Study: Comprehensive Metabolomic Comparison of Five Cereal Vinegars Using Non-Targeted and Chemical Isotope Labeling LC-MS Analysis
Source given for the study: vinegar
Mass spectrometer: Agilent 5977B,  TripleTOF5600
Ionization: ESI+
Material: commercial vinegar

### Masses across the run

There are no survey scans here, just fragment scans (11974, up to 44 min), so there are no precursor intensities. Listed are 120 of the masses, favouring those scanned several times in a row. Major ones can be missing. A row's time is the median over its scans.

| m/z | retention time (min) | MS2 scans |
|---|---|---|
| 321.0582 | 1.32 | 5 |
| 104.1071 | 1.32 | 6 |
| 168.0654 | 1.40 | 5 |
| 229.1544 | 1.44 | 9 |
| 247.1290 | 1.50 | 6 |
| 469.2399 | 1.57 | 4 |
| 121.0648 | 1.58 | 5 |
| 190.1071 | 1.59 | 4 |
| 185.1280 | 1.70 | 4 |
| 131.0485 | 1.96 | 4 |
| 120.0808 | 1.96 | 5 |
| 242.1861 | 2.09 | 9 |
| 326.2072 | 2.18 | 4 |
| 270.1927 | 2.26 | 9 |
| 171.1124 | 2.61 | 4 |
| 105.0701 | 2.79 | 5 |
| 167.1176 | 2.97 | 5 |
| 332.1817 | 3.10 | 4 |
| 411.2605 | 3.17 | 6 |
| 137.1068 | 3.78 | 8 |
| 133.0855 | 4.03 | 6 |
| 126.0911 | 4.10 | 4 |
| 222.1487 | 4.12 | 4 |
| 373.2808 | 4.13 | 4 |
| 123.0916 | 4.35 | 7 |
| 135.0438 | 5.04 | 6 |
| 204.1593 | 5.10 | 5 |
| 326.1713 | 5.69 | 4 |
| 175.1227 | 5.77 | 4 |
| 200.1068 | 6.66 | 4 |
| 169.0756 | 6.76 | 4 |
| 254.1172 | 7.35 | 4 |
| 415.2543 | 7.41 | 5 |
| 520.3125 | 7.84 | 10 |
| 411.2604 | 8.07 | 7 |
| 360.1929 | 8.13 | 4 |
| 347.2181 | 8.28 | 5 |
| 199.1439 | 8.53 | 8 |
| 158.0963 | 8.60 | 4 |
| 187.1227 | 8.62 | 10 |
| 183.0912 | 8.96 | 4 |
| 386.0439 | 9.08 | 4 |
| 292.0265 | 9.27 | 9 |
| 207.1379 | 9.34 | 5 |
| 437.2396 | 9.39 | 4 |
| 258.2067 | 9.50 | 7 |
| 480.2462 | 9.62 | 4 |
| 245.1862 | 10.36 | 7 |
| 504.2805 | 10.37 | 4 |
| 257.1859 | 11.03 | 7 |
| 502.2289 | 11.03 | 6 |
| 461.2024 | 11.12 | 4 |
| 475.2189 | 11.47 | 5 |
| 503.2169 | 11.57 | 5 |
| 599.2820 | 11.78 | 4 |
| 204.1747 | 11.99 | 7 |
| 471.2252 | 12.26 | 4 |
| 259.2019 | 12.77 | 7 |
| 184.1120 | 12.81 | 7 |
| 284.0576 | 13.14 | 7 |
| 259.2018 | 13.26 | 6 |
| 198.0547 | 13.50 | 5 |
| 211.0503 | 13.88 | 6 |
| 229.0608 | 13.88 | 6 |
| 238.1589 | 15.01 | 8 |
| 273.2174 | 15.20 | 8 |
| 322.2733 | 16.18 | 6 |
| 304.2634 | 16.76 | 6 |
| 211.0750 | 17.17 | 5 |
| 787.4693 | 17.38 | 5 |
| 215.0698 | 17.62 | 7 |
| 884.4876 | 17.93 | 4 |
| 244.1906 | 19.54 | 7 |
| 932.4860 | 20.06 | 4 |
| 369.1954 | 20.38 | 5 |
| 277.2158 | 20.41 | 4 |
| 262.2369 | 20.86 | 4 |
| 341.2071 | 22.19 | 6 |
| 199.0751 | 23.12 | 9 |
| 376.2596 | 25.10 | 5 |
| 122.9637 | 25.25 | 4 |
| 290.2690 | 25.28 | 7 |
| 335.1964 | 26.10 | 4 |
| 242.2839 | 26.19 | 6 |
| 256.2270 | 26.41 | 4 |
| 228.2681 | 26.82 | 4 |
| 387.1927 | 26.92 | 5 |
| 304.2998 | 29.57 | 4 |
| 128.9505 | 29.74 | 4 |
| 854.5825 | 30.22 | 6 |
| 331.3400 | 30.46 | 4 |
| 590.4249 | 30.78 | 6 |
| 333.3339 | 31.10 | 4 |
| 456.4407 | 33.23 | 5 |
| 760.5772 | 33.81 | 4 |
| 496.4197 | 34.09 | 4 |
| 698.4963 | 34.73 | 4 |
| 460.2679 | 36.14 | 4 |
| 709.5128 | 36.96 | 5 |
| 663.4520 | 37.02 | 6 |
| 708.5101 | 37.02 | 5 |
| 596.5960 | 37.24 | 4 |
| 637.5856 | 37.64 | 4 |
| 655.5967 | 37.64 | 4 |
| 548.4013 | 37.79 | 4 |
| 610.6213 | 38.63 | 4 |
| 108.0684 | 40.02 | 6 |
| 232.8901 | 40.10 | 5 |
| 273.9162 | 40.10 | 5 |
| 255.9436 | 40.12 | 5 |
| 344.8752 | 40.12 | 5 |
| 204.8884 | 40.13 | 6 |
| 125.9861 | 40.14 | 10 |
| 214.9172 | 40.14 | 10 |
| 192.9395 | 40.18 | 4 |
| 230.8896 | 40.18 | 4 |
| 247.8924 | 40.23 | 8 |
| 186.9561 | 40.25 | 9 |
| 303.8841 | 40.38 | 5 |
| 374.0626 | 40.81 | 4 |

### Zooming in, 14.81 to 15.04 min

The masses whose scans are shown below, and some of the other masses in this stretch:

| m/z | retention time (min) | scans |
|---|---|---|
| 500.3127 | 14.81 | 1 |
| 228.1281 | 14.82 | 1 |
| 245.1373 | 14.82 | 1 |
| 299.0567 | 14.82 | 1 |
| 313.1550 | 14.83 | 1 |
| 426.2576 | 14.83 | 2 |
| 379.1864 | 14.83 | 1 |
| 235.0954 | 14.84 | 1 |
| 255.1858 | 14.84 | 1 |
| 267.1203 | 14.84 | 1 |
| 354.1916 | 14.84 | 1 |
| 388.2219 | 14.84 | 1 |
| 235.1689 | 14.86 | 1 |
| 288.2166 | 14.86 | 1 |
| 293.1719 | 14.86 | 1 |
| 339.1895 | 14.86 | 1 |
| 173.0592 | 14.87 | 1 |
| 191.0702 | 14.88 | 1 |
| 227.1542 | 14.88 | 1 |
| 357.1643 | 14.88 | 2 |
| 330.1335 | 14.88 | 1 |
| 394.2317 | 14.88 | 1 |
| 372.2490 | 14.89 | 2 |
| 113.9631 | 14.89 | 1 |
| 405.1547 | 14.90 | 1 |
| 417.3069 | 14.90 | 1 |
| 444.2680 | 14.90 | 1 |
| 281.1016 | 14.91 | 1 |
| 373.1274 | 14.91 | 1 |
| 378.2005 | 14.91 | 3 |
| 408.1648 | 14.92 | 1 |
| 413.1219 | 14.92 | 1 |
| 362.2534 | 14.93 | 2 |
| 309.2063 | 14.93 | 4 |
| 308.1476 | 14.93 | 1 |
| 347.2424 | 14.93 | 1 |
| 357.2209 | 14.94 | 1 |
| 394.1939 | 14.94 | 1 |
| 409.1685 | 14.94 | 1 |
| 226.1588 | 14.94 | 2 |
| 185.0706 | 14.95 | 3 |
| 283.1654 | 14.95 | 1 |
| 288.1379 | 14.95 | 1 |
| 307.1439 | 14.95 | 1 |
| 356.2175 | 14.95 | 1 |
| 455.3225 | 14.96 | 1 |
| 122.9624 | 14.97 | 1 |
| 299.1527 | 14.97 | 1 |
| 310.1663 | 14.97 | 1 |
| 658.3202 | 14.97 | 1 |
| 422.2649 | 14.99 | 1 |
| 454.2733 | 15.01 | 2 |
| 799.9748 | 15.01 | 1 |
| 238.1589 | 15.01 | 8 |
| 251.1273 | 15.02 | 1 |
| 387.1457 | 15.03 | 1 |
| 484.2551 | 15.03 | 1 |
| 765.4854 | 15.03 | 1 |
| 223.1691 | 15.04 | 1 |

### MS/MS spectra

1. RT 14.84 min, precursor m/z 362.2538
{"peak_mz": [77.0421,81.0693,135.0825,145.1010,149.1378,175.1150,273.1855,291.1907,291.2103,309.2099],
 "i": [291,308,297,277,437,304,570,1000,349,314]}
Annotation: Tentative composition C18H36NO6+. This spectrum alone may not be enough to confirm it. Much of the strong signal is not assigned to this ion.

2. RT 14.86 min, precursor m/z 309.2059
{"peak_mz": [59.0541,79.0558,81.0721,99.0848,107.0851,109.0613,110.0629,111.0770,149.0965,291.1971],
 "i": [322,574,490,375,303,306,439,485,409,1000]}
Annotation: The ion is C18H29O4+. Much of the strong signal is not assigned to this ion.

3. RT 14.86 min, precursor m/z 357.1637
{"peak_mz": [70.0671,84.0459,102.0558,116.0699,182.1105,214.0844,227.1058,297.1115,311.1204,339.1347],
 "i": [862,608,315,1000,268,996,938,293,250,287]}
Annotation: Fragments with one fitting formula: 116.0699 C5H10NO2+, 102.0558 C4H8NO2+. No confident formula. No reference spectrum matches.

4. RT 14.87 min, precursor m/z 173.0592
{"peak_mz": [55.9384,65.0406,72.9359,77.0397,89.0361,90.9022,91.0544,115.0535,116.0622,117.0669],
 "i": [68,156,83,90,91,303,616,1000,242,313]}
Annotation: The ion is C11H9O2+. Confidence 1.00.
Fragment ions: 116.0622 C9H8+•; 115.0535 C9H7+ loss of C2H2O2; 91.0544 C7H7+ loss of C4H2O2; 77.0397 C6H5+ loss of C5H4O2

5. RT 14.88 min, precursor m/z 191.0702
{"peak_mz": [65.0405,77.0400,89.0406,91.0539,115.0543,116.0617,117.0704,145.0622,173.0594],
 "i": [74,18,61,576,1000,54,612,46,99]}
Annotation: Likely formula C11H10O3 ([M+H]+, ion C11H11O3+). Confidence 0.91.
Fragment ions: 173.0594 C11H9O2+ loss of H2O; 117.0704 C9H9+ loss of C2H2O3; 115.0543 C9H7+ loss of C2H4O3; 91.0539 C7H7+

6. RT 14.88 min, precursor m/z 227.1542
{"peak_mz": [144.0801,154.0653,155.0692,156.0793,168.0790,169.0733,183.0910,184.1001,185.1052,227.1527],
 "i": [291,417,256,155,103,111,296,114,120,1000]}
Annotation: Formula candidates: C15H19N2+, score 0.95. Top candidate: [M+H]+ of C15H18N2. Assuming C15H19N2+: fragments: 183.0910 C12H11N2+, 154.0653 C11H8N+, 144.0801 C10H10N+. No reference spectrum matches.

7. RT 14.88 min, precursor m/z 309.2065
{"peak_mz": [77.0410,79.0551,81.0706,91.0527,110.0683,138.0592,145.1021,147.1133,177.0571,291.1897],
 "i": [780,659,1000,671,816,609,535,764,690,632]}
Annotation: Fragments with one fitting formula: 145.1021 C11H13+, 81.0706 C6H9+, 79.0551 C6H7+. No confident formula. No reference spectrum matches.

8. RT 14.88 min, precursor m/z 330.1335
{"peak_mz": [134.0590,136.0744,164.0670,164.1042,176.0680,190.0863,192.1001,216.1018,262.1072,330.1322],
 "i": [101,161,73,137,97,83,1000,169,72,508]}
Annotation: Likely formula C18H19NO5 ([M+H]+, ion C18H20NO5+).

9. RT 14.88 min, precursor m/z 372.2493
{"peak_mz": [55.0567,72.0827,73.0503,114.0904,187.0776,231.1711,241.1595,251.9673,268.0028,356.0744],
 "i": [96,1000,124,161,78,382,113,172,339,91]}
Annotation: Likely formula C18H33N3O5 ([M+H]+, ion C18H34N3O5+). Much of the strong signal is not assigned to this ion.

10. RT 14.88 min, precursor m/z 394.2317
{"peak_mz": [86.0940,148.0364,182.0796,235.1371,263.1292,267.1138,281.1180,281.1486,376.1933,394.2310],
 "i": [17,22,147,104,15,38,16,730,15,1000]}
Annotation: Likely formula C18H33N3O5 ([M+Na]+, ion C18H33N3NaO5+). Confidence 0.97.
Fragment ions: 394.2310 C18H33N3NaO5+ precursor; 182.0796 C7H13NNaO3+

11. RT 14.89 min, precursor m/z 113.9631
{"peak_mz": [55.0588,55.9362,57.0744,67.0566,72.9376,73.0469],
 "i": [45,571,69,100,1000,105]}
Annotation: Likely inorganic or metal-containing ion. Confidence 0.80.

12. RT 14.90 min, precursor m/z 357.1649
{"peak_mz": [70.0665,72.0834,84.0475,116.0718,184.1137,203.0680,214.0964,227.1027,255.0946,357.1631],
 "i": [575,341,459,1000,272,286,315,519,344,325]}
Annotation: Fragments with one fitting formula: 116.0718 C5H10NO2+. No confident formula. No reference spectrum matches.

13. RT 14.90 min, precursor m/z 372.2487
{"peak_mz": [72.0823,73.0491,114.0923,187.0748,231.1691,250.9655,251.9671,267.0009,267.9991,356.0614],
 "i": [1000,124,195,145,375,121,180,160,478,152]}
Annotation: Likely formula C18H33N3O5 ([M+H]+, ion C18H34N3O5+). Much of the strong signal is not assigned to this ion.

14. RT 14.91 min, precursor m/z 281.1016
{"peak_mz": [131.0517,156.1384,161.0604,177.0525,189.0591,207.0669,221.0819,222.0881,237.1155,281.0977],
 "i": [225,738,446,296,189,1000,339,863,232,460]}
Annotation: Tentative composition C14H17O6+. Confidence 0.80.
Fragment ions: 222.0881 C12H14O4+•; 221.0819 C12H13O4+ loss of C2H4O2; 207.0669 C11H11O4+ loss of C3H6O2; 161.0604 C10H9O2+

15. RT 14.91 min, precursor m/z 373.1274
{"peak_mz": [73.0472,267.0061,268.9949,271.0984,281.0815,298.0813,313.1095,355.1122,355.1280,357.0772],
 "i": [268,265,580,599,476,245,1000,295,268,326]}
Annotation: Tentative composition C20H21O7+. Much of the strong signal is not assigned to this ion.

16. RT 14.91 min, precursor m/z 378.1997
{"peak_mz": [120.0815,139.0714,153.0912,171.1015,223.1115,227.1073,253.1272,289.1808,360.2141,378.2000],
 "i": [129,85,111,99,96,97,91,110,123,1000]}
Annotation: Tentative composition C19H28N3O5+. This spectrum alone may not be enough to confirm it. Confidence 0.63.
Ranked candidates for C19H27N3O5 [M+H]+: Tyr-Pro-Val, CC(C)C(NC(=O)C1CCCN1C(=O)C(N)Cc1ccc(O)cc1)C(=O)O 40%; something else 60%
Fragment ions: 378.2000 C19H28N3O5+ precursor; 289.1808 C18H25O3+ loss of CH3N3O2; 227.1073 C15H15O2+; 223.1115 C16H15O+; 171.1015 C9H15O3+; 153.0912 C9H13O2+; 139.0714 C3H11N2O4+; 120.0815 C8H10N+

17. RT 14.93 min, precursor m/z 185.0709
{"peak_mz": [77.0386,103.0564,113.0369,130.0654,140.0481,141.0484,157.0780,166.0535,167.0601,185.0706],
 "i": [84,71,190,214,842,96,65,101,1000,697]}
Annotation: Tentative composition C11H9N2O+. This spectrum alone may not be enough to confirm it. Confidence 0.63.
Fragment ions: 185.0706 C11H9N2O+ precursor; 167.0601 C11H7N2+ loss of H2O; 166.0535 C11H6N2+•; 130.0654 C9H8N+ loss of C2HNO; 77.0386 C6H5+

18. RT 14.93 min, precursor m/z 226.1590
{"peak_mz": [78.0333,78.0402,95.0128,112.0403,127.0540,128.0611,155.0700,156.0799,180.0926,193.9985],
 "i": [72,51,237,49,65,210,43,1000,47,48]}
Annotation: Fragments with one fitting formula: 127.0540 C10H7+, 78.0333 C5H4N+. No confident formula. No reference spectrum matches.

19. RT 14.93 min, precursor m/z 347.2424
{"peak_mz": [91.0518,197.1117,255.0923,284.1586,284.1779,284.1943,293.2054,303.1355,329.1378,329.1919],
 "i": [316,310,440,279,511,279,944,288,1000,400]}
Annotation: No confident formula. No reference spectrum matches.

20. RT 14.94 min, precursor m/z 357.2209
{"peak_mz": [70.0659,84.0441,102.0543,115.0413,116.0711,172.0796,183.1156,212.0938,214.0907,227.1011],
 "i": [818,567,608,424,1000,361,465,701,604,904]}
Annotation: Fragments with one fitting formula: 116.0711 C5H10NO2+, 102.0543 C4H8NO2+, 84.0441 C4H6NO+, 70.0659 C4H8N+. Often a marker: 84.0441 (glutamate or glutamine fragment), 70.0659 (proline immonium); isomers are possible. No confident formula. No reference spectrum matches.

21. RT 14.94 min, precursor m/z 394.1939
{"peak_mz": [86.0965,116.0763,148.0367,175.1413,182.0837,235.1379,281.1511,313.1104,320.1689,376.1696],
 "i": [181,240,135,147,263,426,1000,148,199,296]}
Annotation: Fragments with one fitting formula: 86.0965 C5H12N+. Often a marker: 86.0965 (leucine or isoleucine immonium); isomers are possible. No confident formula. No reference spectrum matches.

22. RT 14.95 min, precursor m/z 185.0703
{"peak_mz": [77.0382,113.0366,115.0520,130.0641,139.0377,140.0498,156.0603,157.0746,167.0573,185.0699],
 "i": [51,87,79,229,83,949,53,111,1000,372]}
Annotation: Precursor loses CH3NO to 140.0498. Fragments with one fitting formula: 77.0382 C6H5+. No confident formula. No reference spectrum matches.

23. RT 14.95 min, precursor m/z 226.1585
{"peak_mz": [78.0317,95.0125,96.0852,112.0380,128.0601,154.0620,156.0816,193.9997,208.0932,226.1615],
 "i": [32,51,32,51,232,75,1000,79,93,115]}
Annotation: Fragments with one fitting formula: 156.0816 C11H10N+. Formula candidates: C16H20N+, score 0.62. Top candidate: [M+H]+ of C16H19N. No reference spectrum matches.

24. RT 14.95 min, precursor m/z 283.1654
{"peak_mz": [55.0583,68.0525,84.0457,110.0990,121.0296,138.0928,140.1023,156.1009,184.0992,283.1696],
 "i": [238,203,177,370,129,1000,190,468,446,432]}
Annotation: Fragments with one fitting formula: 84.0457 C4H6NO+. Often a marker: 84.0457 (glutamate or glutamine fragment); isomers are possible. No confident formula. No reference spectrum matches.

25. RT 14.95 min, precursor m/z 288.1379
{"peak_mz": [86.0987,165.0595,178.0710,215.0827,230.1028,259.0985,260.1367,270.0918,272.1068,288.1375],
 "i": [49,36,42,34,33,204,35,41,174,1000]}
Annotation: Likely formula C20H17NO ([M+H]+, ion C20H18NO+). Confidence 0.79.
Fragment ions: 288.1375 C20H18NO+ precursor; 272.1068 C19H14NO+ loss of CH4; 259.0985 C18H13NO+•

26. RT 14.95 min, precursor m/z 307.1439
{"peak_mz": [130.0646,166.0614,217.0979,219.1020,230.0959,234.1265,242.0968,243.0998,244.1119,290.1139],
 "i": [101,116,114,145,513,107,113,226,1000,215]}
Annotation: Likely formula C19H18N2O2 ([M+H]+, ion C19H19N2O2+). Confidence 0.97.
Ranked candidates for C19H18N2O2 [M+H]+: O=C(O)C1Cc2c([nH]c3ccccc23)C(Cc2ccccc2)N1 20%; CC1(c2ccccc2)NC(C(=O)O)Cc2c1[nH]c1ccccc21 3%; something else 77%
Fragment ions: 244.1119 C18H14N+ loss of CH5NO2; 242.0968 C18H12N+; 234.1265 C17H16N+ loss of C2H3NO2; 230.0959 C17H12N+ loss of C2H7NO2; 217.0979 C12H13N2O2+ loss of C7H6; 130.0646 C9H8N+

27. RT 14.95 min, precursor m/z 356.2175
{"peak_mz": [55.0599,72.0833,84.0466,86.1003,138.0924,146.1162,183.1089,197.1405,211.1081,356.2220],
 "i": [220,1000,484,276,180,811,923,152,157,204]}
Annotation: Fragments with one fitting formula: 138.0924 C8H12NO+. No confident formula. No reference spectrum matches.

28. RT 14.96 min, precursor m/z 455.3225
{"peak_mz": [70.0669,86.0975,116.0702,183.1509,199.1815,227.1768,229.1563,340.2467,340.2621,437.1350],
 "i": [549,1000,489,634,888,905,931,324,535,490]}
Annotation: Tentative composition C23H43N4O5+. Confidence 0.59.
Ranked candidates for C23H42N4O5 [M+H]+: Ile-Ile-Ile-Pro, CCC(C)C(N)C(=O)NC(C(=O)NC(C(=O)N1CCCC1C(=O)O)C(C)CC)C(C)CC 13%; CC(C)CC(N)C(=O)NC(CC(C)C)C(=O)N1CCCC1C(=O)NC(CC(C)C)C(=O)O 5%; something else 82%
Fragment ions: 229.1563 C11H21N2O3+; 227.1768 C12H23N2O2+; 199.1815 C11H23N2O+; 116.0702 C5H10NO2+; 86.0975 C5H12N+

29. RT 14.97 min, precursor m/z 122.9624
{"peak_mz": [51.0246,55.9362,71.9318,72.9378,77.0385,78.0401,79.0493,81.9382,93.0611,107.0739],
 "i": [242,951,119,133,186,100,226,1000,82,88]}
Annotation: Likely inorganic or metal-containing ion. Confidence 0.80.

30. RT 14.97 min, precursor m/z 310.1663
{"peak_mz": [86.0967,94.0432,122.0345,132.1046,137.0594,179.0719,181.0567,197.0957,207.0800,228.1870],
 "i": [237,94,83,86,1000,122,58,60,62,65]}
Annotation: Fragments with one fitting formula: 122.0345 C5H4N3O+, 86.0967 C5H12N+. Often a marker: 86.0967 (leucine or isoleucine immonium); isomers are possible. Formula candidates: C17H20N5O+, score 0.40. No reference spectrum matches.

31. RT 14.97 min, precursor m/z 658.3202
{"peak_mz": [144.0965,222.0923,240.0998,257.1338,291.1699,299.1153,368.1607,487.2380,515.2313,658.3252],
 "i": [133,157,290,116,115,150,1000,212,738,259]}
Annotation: Tentative composition C36H44N5O7+. Confidence 0.57.
Ranked candidates for C36H43N5O7 [M+H]+: Cycloaspeptide G, CC(C)CC1NC(=O)C(Cc2ccc(O)cc2)N(C)C(=O)C(C)NC(=O)c2ccccc2NC(=O)C(Cc2ccc(O)cc2)N(C)C1=O 20%; something else 80%
Fragment ions: 658.3252 C36H44N5O7+ precursor; 368.1607 C20H22N3O4+; 299.1153 C15H15N4O3+; 291.1699 C16H23N2O3+; 222.0923 C15H12NO+

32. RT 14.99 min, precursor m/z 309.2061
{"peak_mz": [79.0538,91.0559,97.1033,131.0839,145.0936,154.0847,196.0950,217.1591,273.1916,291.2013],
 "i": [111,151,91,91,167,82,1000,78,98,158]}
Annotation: The ion is C18H29O4+. A better scan would help confirm this.

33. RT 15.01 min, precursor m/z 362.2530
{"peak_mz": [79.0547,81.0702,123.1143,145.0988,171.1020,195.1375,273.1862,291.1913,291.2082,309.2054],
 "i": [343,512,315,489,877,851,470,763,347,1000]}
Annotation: Tentative composition C18H36NO6+.

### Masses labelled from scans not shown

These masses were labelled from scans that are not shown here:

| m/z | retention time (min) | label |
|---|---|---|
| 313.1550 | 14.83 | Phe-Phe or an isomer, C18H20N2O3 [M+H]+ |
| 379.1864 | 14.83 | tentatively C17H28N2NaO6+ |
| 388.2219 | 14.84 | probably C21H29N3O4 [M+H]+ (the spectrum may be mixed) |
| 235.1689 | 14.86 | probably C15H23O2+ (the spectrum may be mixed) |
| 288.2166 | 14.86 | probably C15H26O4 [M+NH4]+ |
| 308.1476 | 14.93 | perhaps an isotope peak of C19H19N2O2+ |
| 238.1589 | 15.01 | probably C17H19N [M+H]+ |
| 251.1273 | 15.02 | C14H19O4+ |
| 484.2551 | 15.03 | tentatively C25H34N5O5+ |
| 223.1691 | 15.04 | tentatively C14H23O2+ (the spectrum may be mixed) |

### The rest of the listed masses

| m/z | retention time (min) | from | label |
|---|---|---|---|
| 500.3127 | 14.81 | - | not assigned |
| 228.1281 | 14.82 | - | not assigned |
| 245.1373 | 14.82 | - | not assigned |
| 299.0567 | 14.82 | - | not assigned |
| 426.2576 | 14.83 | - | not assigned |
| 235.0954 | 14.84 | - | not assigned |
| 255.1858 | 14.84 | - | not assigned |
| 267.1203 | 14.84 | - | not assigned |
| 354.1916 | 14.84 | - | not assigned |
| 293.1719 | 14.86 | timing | probably [M+Na]+ of the molecule that gives 288.2166 (C15H26O4) |
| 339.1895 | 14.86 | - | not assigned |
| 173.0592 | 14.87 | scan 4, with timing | probably [M+H-H2O]+ of the molecule that gives 191.0702 (C11H10O3) |
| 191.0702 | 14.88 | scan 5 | probably C11H10O3 [M+H]+ |
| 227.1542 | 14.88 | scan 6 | not assigned |
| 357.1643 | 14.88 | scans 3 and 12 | not assigned |
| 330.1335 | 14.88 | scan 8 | probably C18H19NO5 [M+H]+ |
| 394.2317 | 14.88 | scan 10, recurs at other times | probably C18H33N3O5 [M+Na]+ (perhaps background, or a peak's tail) |
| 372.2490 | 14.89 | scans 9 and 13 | probably C18H33N3O5 [M+H]+ (the spectrum may be mixed) |
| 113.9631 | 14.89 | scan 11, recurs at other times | probably an inorganic or metal-containing ion (perhaps background, or a peak's tail) |
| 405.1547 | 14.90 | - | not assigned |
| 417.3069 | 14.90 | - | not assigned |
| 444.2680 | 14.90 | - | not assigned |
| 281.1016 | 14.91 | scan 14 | tentatively C14H17O6+ |
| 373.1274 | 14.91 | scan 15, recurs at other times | tentatively C20H21O7+ (the spectrum may be mixed) (perhaps background, or a peak's tail) |
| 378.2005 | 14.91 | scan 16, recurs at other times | tentatively C19H28N3O5+ (perhaps background, or a peak's tail) |
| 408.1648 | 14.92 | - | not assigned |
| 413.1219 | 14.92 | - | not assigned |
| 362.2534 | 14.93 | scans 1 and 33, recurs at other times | tentatively C18H36NO6+ (the spectrum may be mixed) (perhaps background, or a peak's tail) |
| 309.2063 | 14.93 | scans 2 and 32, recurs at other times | probably C18H29O4+ (the spectrum may be mixed) (perhaps background, or a peak's tail) |
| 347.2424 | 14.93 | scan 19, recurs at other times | not assigned (perhaps background, or a peak's tail) |
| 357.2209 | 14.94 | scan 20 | not assigned |
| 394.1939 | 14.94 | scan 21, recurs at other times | not assigned (perhaps background, or a peak's tail) |
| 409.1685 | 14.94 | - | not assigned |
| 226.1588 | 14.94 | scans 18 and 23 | not assigned |
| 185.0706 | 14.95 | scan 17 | tentatively C11H9N2O+ |
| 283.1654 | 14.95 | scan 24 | not assigned |
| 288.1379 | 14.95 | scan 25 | probably C20H17NO [M+H]+ |
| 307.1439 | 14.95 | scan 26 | probably C19H18N2O2 [M+H]+ |
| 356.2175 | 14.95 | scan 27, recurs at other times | not assigned (perhaps background, or a peak's tail) |
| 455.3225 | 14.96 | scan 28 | tentatively C23H43N4O5+ |
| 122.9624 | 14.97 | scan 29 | probably an inorganic or metal-containing ion |
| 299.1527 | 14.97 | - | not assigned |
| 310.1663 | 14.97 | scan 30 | not assigned |
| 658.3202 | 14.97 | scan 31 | tentatively C36H44N5O7+ |
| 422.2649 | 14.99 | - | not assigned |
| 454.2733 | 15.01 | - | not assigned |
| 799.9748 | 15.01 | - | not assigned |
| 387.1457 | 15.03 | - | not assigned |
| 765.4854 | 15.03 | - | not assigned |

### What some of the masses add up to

- At 14.86 min, 2 masses probably come from one molecule, C15H26O4: 288.2166 [M+NH4]+ and 293.1719 [M+Na]+.
- At 14.88 min, 2 masses probably come from one molecule, C11H10O3: 191.0702 [M+H]+ and 173.0592 [M+H-H2O]+.